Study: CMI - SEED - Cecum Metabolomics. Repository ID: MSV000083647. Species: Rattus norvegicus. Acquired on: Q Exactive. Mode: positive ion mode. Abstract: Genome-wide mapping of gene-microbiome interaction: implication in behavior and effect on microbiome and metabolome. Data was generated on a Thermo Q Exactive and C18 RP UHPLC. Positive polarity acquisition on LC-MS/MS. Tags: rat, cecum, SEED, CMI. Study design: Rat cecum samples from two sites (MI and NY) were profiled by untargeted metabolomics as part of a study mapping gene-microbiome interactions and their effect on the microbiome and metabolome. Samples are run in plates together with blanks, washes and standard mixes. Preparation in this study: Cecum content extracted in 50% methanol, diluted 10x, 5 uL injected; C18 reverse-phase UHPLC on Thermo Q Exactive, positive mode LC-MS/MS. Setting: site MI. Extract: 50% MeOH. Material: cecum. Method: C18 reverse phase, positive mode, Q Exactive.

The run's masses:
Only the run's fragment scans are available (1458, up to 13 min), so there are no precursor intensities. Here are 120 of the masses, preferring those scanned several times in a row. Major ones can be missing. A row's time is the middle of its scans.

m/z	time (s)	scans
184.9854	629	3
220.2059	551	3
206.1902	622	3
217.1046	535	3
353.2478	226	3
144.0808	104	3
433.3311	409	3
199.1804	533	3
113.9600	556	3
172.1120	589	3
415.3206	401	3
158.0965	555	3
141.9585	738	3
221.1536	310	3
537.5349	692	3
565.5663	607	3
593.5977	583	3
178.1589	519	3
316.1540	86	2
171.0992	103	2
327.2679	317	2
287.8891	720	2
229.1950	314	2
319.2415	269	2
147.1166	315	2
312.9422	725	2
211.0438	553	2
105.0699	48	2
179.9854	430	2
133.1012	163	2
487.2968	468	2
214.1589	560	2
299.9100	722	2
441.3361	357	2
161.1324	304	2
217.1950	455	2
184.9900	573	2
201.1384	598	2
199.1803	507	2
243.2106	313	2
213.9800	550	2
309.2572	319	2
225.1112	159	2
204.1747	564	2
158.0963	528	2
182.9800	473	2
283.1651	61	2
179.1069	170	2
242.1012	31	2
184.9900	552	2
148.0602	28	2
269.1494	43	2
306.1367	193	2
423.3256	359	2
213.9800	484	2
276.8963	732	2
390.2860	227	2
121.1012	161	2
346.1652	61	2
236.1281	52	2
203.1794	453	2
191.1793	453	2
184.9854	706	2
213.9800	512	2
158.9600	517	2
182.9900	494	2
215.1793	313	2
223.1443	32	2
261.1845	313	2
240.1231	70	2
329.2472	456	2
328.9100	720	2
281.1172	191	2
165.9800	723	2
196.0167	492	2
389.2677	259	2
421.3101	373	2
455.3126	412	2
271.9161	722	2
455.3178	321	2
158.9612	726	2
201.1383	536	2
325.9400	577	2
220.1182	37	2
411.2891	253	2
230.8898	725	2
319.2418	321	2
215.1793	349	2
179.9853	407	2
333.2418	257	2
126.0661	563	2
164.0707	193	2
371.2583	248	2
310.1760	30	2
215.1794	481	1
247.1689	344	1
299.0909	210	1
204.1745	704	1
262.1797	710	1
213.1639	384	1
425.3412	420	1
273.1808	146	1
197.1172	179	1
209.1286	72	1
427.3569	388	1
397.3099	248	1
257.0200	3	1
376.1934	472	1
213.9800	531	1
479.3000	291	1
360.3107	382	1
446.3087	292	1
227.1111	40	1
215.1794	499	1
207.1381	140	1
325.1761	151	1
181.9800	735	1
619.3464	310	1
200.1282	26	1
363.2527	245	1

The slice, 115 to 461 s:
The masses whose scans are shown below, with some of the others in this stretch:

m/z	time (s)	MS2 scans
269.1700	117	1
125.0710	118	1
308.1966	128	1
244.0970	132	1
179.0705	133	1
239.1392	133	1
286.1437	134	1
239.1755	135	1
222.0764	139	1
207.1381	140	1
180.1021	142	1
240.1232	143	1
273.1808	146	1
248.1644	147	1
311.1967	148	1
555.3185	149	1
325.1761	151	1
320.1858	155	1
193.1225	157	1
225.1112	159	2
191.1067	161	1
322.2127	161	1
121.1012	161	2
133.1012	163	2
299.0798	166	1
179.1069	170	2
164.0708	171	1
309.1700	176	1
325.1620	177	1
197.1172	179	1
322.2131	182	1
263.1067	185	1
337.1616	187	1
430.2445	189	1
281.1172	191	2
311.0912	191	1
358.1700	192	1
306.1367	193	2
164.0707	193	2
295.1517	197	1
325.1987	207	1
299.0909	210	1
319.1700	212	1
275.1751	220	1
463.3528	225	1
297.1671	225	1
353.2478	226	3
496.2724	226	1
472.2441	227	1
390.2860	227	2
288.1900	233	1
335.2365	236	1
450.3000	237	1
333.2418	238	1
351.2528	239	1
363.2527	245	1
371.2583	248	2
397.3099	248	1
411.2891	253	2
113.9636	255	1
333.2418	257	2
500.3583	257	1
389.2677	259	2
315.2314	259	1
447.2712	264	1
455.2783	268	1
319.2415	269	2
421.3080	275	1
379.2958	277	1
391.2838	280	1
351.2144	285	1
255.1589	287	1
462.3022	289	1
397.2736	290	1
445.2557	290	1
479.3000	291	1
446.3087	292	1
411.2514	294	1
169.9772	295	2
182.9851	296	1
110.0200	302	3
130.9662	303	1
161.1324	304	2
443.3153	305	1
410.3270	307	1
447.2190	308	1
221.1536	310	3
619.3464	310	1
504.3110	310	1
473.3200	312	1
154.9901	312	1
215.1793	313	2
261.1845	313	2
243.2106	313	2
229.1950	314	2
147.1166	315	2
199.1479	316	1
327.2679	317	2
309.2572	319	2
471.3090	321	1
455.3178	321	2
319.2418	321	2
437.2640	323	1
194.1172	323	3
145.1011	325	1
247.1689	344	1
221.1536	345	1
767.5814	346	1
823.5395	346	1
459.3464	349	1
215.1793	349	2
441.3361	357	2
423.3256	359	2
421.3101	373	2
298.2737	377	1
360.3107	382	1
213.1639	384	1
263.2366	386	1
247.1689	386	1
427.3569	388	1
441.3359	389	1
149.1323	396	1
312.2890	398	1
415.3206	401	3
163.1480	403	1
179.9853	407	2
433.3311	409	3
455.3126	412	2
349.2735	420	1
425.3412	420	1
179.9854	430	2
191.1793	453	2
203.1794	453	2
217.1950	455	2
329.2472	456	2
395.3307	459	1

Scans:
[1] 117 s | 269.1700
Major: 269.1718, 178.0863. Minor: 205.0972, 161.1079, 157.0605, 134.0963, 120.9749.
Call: By mass alone: 134.0963 C9H12N+.

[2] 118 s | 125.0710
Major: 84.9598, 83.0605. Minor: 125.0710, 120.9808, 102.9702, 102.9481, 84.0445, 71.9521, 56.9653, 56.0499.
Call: Ion formula probably C6H9N2O+. Some main peaks are unassigned, so the spectrum may be mixed.

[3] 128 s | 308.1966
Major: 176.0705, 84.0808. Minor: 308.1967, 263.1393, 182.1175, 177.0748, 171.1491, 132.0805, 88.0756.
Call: Ion formula C16H26N3O3+; adduct and structure open.

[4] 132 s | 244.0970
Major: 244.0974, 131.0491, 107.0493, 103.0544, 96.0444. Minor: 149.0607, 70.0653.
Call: Ion formula C14H14NO3+; adduct and structure open.

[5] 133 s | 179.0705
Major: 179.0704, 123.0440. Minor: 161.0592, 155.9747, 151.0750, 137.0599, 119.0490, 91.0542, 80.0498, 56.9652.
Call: Likely formula C10H10O3 ([M+H]+, ion C10H11O3+).
Chance of each structure for C10H10O3 [M+H]+: 5,6-dihydroxy-2-methyl-2,3-dihydroinden-1-one, CC1Cc2cc(O)c(O)cc2C1=O, p=0.18; 3-(3,4-dihydroxyphenyl)-2-methylprop-2-enal, CC(C=O)=Cc1ccc(O)c(O)c1, p=0.04; 6,7-dihydroxy-3,4-dihydro-2H-naphthalen-1-one, O=C1CCCc2cc(O)c(O)cc21, p=0.03; not listed, p=0.75

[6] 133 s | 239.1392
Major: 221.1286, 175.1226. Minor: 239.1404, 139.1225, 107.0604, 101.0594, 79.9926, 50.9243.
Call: Likely formula C12H18N2O3 ([M+H]+, ion C12H19N2O3+). Class: Carboxylic acids and derivatives.

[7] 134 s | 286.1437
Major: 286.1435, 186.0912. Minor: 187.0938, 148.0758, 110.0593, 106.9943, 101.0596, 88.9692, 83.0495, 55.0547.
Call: Ion formula C17H20NO3+; adduct and structure open.

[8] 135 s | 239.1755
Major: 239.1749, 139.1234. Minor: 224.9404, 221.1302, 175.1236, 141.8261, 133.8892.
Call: Ion formula probably C13H23N2O2+. This ion alone may not settle the call.

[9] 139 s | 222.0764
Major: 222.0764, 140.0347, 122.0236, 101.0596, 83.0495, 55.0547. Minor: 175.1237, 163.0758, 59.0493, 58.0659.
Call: Level 4: C11H11NO4 | [M+H]+.

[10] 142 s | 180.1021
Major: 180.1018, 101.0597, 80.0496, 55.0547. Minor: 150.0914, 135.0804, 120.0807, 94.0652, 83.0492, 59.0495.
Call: Ion formula C10H14NO2+; adduct and structure open.
Chance of each structure for C10H14NO2 [M]+: carboxybutylpyridinium, O=C(O)CCCC[n+]1ccccc1, p=0.29; not listed, p=0.71

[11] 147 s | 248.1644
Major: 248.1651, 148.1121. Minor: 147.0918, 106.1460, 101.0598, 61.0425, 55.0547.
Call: Ion formula C15H22NO2+; adduct and structure open.

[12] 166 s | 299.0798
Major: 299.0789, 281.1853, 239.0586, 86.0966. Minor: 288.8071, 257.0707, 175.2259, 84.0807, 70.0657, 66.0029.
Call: Mass differences fit C2H4O2 to 239.0586. By mass alone: 86.0966 C5H12N+, 84.0807 C5H10N+, 70.0657 C4H8N+. Possible markers: 86.0966 (leucine or isoleucine immonium), 84.0807 (lysine or pipecolate immonium), 70.0657 (proline immonium).

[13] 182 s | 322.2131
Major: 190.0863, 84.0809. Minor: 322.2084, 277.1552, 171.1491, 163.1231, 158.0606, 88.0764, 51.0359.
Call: Ranked ion formulas (unconfirmed): C17H28N3O3+ 0.40. By mass alone: 171.1491 C9H19N2O+, 88.0764 C4H10NO+, 84.0809 C5H10N+. Possible markers: 84.0809 (lysine or pipecolate immonium).

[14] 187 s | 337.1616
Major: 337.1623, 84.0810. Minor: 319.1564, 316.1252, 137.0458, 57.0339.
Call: By mass alone: 137.0458 C5H5N4O+, 84.0810 C5H10N+, 57.0339 C3H5O+. Possible markers: 84.0810 (lysine or pipecolate immonium).

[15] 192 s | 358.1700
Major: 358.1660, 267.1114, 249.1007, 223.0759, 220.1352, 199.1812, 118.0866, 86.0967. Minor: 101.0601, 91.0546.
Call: By mass alone: 118.0866 C5H12NO2+, 101.0601 C5H9O2+, 91.0546 C7H7+, 86.0967 C5H12N+. Possible markers: 91.0546 (benzyl or tropylium), 86.0967 (leucine or isoleucine immonium).

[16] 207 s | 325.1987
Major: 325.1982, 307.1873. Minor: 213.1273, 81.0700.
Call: [M+Na]+ of C16H30O5; a weak lead is Gemcabene, CC(C)(CCCCOCCCCC(C)(C)C(=O)O)C(=O)O or something close to it.
Chance of each structure for C16H30O5 [M+Na]+: Gemcabene, CC(C)(CCCCOCCCCC(C)(C)C(=O)O)C(=O)O, p=0.47; Therlanubutanolide A, CCCCCCCC(O)C(O)CCC(O)C1CCC(=O)O1, p=0.04; koninginin G, CCCCCCC(O)C1CCC2C(O)CCC(O)C2(O)O1, p=0.03; not listed, p=0.46

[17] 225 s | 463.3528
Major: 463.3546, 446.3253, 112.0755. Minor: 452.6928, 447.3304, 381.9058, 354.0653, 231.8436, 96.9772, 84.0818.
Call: Ion formula C27H47N2O4+; adduct and structure open. A better scan would help confirm this.

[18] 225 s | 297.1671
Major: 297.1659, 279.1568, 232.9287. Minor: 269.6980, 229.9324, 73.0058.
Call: Reads as inorganic or metal-containing ion. A better scan would help confirm this.

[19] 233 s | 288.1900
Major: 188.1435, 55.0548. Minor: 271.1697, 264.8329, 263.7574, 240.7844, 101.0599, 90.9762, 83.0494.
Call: By mass alone: 101.0599 C5H9O2+, 83.0494 C5H7O+, 55.0548 C4H7+.

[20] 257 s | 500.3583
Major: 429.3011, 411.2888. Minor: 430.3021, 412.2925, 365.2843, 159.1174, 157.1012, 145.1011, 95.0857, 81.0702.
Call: Likely formula C27H46O7 ([M+NH4]+, ion C27H50NO7+).
Chance of each structure for C27H46O7 [M+NH4]+: CC(CCC(O)C(C)C(=O)O)C1CCC2C3C(O)CC4CC(O)CC(O)C4(C)C3CC(O)C12C, p=0.08; CC(CCC(O)C(C)C(=O)O)C1CCC2C3C(O)C(O)C4CC(O)CCC4(C)C3CC(O)C12C, p=0.05; not listed, p=0.87

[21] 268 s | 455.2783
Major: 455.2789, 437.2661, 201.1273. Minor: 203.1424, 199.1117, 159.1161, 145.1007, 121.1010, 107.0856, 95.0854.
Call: Ion formula C28H39O5+; adduct and structure open.

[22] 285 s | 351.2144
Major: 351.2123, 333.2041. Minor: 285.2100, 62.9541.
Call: Ion formula probably C18H32NaO5+.

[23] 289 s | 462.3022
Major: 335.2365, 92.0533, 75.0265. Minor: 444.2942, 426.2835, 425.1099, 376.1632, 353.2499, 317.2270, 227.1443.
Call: Tentatively CSCCNC(=O)CCC(C)C1CCC2C3C(=O)CC4CC(O)CCC4(C)C3CC(O)C12C (C27H45NO4S, [M+H-H2O]+).
Chance of each structure for C27H45NO4S [M+H-H2O]+: CSCCNC(=O)CCC(C)C1CCC2C3C(=O)CC4CC(O)CCC4(C)C3CC(O)C12C, p=0.56; not listed, p=0.44

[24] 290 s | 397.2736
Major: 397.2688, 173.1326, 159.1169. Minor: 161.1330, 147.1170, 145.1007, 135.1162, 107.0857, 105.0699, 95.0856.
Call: Ion formula probably C26H37O3+.

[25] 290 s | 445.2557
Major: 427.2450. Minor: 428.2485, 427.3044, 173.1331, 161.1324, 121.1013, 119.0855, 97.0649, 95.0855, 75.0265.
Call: Ion formula probably C24H38NaO6+.

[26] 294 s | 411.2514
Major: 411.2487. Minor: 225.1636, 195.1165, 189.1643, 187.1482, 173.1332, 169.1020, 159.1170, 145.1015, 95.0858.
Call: Likely formula C24H36O4 ([M+Na]+, ion C24H36NaO4+). This ion alone may not settle the call.

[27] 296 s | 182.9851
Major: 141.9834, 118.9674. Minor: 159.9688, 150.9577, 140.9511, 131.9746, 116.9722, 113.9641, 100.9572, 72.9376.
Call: Reads as inorganic or metal-containing ion.

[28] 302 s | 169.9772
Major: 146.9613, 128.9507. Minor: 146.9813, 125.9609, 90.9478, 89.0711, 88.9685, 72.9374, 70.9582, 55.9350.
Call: Reads as inorganic or metal-containing ion.

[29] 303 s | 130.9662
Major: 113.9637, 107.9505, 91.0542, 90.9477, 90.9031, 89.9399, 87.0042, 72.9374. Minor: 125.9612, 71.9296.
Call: Reads as inorganic or metal-containing ion.

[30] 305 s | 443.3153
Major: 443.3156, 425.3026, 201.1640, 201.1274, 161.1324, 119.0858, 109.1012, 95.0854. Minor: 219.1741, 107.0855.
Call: Likely formula C28H42O4 ([M+H]+, ion C28H43O4+).
Chance of each structure for C28H42O4 [M+H]+: Triptocalline A, CC1=C2CCC3C(C)(CCC4(C)C5CC(C)C(=O)C(O)C5(C)CCC34C)C2CC(O)C1=O, p=0.23; not listed, p=0.77

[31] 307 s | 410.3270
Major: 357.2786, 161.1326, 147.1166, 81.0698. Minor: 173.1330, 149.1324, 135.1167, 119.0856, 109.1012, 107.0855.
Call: Level 3: C24H40O4 | [M+NH4]+ | ChenoDeoxyCholic acid or isomer | CC(CCC(=O)O)C1CCC2C3C(O)CC4CC(O)CCC4(C)C3CCC12C Could also be Deoxycholic acid (CC(CCC(=O)O)C1CCC2C3CCC4CC(O)CCC4(C)C3CC(O)C12C).

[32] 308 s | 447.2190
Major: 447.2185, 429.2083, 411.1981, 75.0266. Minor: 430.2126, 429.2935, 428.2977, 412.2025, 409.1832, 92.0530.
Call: Ranked ion formulas (unconfirmed): C25H35O5S+ 0.27. Mass differences fit H2O to 429.2083, 2 H2O to 411.1981.

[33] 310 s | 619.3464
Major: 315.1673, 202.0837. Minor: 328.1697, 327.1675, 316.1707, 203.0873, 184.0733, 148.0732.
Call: Likely Stercobilinogen, CCC1C(=O)NC(Cc2[nH]c(Cc3[nH]c(CC4NC(=O)C(C)C4CC)c(C)c3CCC(=O)O)c(CCC(=O)O)c2C)C1C (C33H48N4O6, [M+Na]+).
Chance of each structure for C33H48N4O6 [M+Na]+: Stercobilinogen, CCC1C(=O)NC(Cc2[nH]c(Cc3[nH]c(CC4NC(=O)C(C)C4CC)c(C)c3CCC(=O)O)c(CCC(=O)O)c2C)C1C, p=0.77; not listed, p=0.23

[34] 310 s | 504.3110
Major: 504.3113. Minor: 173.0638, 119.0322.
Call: Likely formula C27H47NO4S ([M+Na]+, ion C27H47NNaO4S+). Class: Steroids and steroid derivatives. This ion alone may not settle the call.

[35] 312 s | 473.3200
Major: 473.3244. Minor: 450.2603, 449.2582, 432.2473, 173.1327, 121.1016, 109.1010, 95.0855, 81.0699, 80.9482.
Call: By mass alone: 173.1327 C13H17+, 121.1016 C9H13+, 109.1010 C8H13+, 95.0855 C7H11+, 81.0699 C6H9+.

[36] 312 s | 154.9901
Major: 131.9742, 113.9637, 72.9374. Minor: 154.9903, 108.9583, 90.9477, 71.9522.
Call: Reads as inorganic or metal-containing ion.

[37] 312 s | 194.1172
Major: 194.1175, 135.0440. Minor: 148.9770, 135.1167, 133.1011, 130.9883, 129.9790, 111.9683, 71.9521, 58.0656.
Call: Likely formula C11H16NO2 ([M]+, ion C11H16NO2+).
Chance of each structure for C11H16NO2 [M]+: (4-carboxyphenyl)methyl-trimethylazanium, C[N+](C)(C)Cc1ccc(C(=O)O)cc1, p=0.53; not listed, p=0.47

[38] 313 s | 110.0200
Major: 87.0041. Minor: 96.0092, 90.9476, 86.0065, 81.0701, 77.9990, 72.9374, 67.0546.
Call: No confident match or formula.

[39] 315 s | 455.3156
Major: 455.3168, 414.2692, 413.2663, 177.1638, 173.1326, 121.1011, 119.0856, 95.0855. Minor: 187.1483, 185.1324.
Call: Ion formula C29H43O4+; adduct and structure open. A better scan would help confirm this.

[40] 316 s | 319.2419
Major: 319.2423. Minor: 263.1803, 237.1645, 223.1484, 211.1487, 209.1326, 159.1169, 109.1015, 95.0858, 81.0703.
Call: Ion formula probably C24H31+.

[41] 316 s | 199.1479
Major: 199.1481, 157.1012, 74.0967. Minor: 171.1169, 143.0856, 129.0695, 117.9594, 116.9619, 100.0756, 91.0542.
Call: Ion formula probably C15H19+.

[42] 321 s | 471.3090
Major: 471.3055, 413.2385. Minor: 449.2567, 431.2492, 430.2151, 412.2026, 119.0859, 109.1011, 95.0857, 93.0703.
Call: Ion formula probably C27H44NaO5+. A better scan would help confirm this.

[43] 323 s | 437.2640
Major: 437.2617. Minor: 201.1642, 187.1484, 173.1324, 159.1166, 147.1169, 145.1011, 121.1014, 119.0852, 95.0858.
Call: By mass alone: 173.1324 C13H17+, 159.1166 C12H15+, 121.1014 C9H13+, 119.0852 C9H11+, 95.0858 C7H11+.

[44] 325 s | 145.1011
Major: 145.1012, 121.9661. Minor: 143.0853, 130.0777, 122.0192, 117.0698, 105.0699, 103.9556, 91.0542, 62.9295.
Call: Ion formula probably C11H13+. Possibly formed in the source.

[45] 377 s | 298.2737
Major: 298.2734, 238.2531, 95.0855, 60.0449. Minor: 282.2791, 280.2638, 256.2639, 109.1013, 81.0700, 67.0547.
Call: Ion formula C18H36NO2+; adduct and structure open.

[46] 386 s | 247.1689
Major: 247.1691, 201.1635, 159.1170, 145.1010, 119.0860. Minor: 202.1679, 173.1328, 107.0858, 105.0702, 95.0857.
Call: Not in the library, but it fragments like 2-[(2R,8S,8aR)-8,8a-dimethyl-2,3,5,6,7,8-hexahydro-1H-naphthalen-2-yl]prop-2-enoic acid (C=C(C(=O)O)C1CC=C2CCCC(C)C2(C)C1) offset by +12.0000 = +C. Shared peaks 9, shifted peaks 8. Formula C16H22O2, [M+H]+. Treat the relationship as a lead only.

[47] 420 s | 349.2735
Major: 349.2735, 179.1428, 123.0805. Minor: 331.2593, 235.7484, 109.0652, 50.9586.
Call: Ion formula C22H37O3+; adduct and structure open.

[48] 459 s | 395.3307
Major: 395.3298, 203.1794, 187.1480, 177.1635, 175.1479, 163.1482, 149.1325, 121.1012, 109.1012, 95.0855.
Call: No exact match. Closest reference: 17(21)-Hopen-6-one, CC(C)C1=C2CCC3(C)C(CCC4C5(C)CCCC(C)(C)C5C(=O)CC43C)C2(C)CC1 ([M+H]+ 425.3778), shifted by -30.0470 (-C2H6). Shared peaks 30, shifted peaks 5. Formula C28H42O, [M+H]+. Treat the relationship as a lead only.

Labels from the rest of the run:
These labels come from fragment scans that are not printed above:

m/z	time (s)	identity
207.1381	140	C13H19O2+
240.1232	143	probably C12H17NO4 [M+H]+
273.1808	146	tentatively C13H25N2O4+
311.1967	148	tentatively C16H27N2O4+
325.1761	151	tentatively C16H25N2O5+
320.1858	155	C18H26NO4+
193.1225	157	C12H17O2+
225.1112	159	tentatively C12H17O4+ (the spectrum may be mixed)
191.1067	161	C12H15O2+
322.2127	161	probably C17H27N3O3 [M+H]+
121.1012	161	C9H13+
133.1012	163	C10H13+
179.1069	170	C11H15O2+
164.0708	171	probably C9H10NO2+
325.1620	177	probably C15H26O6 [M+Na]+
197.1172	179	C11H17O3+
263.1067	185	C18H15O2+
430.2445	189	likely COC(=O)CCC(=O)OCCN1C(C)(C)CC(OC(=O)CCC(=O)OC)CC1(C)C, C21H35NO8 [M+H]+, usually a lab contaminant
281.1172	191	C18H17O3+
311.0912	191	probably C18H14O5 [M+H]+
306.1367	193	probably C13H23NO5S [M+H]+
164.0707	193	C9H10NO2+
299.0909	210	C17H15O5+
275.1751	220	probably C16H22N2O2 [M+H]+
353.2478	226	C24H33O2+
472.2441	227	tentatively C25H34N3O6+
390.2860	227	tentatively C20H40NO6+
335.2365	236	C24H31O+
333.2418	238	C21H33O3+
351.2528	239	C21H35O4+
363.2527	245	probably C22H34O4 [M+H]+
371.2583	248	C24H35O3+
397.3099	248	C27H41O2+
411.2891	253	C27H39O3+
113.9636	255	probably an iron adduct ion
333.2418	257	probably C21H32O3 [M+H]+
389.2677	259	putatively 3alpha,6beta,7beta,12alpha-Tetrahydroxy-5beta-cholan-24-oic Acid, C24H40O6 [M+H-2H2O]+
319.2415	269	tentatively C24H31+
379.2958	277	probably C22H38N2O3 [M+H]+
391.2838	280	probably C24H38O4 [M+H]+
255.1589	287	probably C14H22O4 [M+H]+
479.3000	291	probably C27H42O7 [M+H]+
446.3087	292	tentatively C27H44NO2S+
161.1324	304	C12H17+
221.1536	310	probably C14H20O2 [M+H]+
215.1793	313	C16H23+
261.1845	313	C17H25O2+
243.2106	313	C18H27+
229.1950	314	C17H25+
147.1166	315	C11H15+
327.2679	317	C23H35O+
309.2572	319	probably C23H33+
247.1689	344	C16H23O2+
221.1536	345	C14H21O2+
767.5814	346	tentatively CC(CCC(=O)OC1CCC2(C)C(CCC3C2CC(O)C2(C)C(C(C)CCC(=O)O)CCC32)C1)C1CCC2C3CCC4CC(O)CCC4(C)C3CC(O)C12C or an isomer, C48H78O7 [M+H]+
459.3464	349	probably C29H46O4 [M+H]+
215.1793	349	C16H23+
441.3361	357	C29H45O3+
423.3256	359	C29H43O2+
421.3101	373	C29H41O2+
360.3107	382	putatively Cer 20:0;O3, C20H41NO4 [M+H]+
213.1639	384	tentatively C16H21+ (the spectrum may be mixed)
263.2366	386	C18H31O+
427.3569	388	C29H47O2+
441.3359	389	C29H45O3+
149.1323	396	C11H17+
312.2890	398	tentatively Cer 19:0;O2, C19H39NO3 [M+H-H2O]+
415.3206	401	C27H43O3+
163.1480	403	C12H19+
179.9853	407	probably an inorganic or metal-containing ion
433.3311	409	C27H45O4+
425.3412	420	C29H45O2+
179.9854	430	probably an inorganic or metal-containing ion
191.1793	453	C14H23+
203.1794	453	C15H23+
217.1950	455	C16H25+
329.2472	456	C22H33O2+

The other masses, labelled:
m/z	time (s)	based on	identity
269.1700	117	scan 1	no label
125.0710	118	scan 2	tentatively C6H9N2O+ (the spectrum may be mixed)
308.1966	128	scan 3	C16H26N3O3+
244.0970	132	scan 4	C14H14NO3+
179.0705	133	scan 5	probably C10H10O3 [M+H]+
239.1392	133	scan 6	probably C12H18N2O3 [M+H]+
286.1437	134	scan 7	C17H20NO3+
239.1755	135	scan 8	tentatively C13H23N2O2+
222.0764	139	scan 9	probably C11H11NO4 [M+H]+
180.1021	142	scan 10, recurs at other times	C10H14NO2+ (perhaps background, or a peak's tail)
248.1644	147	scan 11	C15H22NO2+
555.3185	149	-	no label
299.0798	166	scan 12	no label
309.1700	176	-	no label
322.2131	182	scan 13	no label
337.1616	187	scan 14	no label
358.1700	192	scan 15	no label
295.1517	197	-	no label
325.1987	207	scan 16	tentatively Gemcabene or an isomer, C16H30O5 [M+Na]+
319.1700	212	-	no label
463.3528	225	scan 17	probably C27H47N2O4+
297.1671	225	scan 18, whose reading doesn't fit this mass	no label
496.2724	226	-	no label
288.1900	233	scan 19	no label
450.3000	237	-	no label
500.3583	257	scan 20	probably C27H46O7 [M+NH4]+
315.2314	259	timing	probably [M+H-H2O]+ of the molecule that gives 333.2418 (C21H32O3)
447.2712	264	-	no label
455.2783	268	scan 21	C28H39O5+
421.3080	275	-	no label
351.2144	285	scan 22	tentatively C18H32NaO5+
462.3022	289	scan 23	tentatively CSCCNC(=O)CCC(C)C1CCC2C3C(=O)CC4CC(O)CCC4(C)C3CC(O)C12C, C27H45NO4S [M+H-H2O]+
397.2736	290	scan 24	tentatively C26H37O3+
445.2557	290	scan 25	tentatively C24H38NaO6+
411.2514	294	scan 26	probably C24H36O4 [M+Na]+
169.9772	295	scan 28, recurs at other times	probably an inorganic or metal-containing ion (perhaps background, or a peak's tail)
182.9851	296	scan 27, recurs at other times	probably an inorganic or metal-containing ion (perhaps background, or a peak's tail)
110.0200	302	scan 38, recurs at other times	no label (perhaps background, or a peak's tail)
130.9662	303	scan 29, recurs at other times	probably an inorganic or metal-containing ion (perhaps background, or a peak's tail)
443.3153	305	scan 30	probably C28H42O4 [M+H]+
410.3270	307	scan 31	tentatively ChenoDeoxyCholic acid or an isomer, C24H40O4 [M+NH4]+
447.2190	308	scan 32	no label
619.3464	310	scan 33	likely Stercobilinogen, C33H48N4O6 [M+Na]+
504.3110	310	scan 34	probably C27H47NO4S [M+Na]+
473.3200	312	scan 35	no label
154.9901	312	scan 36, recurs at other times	probably an inorganic or metal-containing ion (perhaps background, or a peak's tail)
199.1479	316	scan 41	tentatively C15H19+
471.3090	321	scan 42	tentatively C27H44NaO5+
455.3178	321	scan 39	probably C29H43O4+
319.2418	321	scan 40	tentatively C24H31+
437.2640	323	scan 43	no label
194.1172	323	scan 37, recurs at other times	probably C11H16NO2 [M]+ (perhaps background, or a peak's tail)
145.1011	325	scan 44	tentatively C11H13+
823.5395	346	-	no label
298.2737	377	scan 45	C18H36NO2+
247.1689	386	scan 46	probably C16H22O2 [M+H]+
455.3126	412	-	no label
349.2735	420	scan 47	C22H37O3+
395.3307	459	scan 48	probably C28H42O [M+H]+

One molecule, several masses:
- At 257 s, 2 masses probably come from one molecule, C21H32O3: 333.2418 [M+H]+ and 315.2314 [M+H-H2O]+.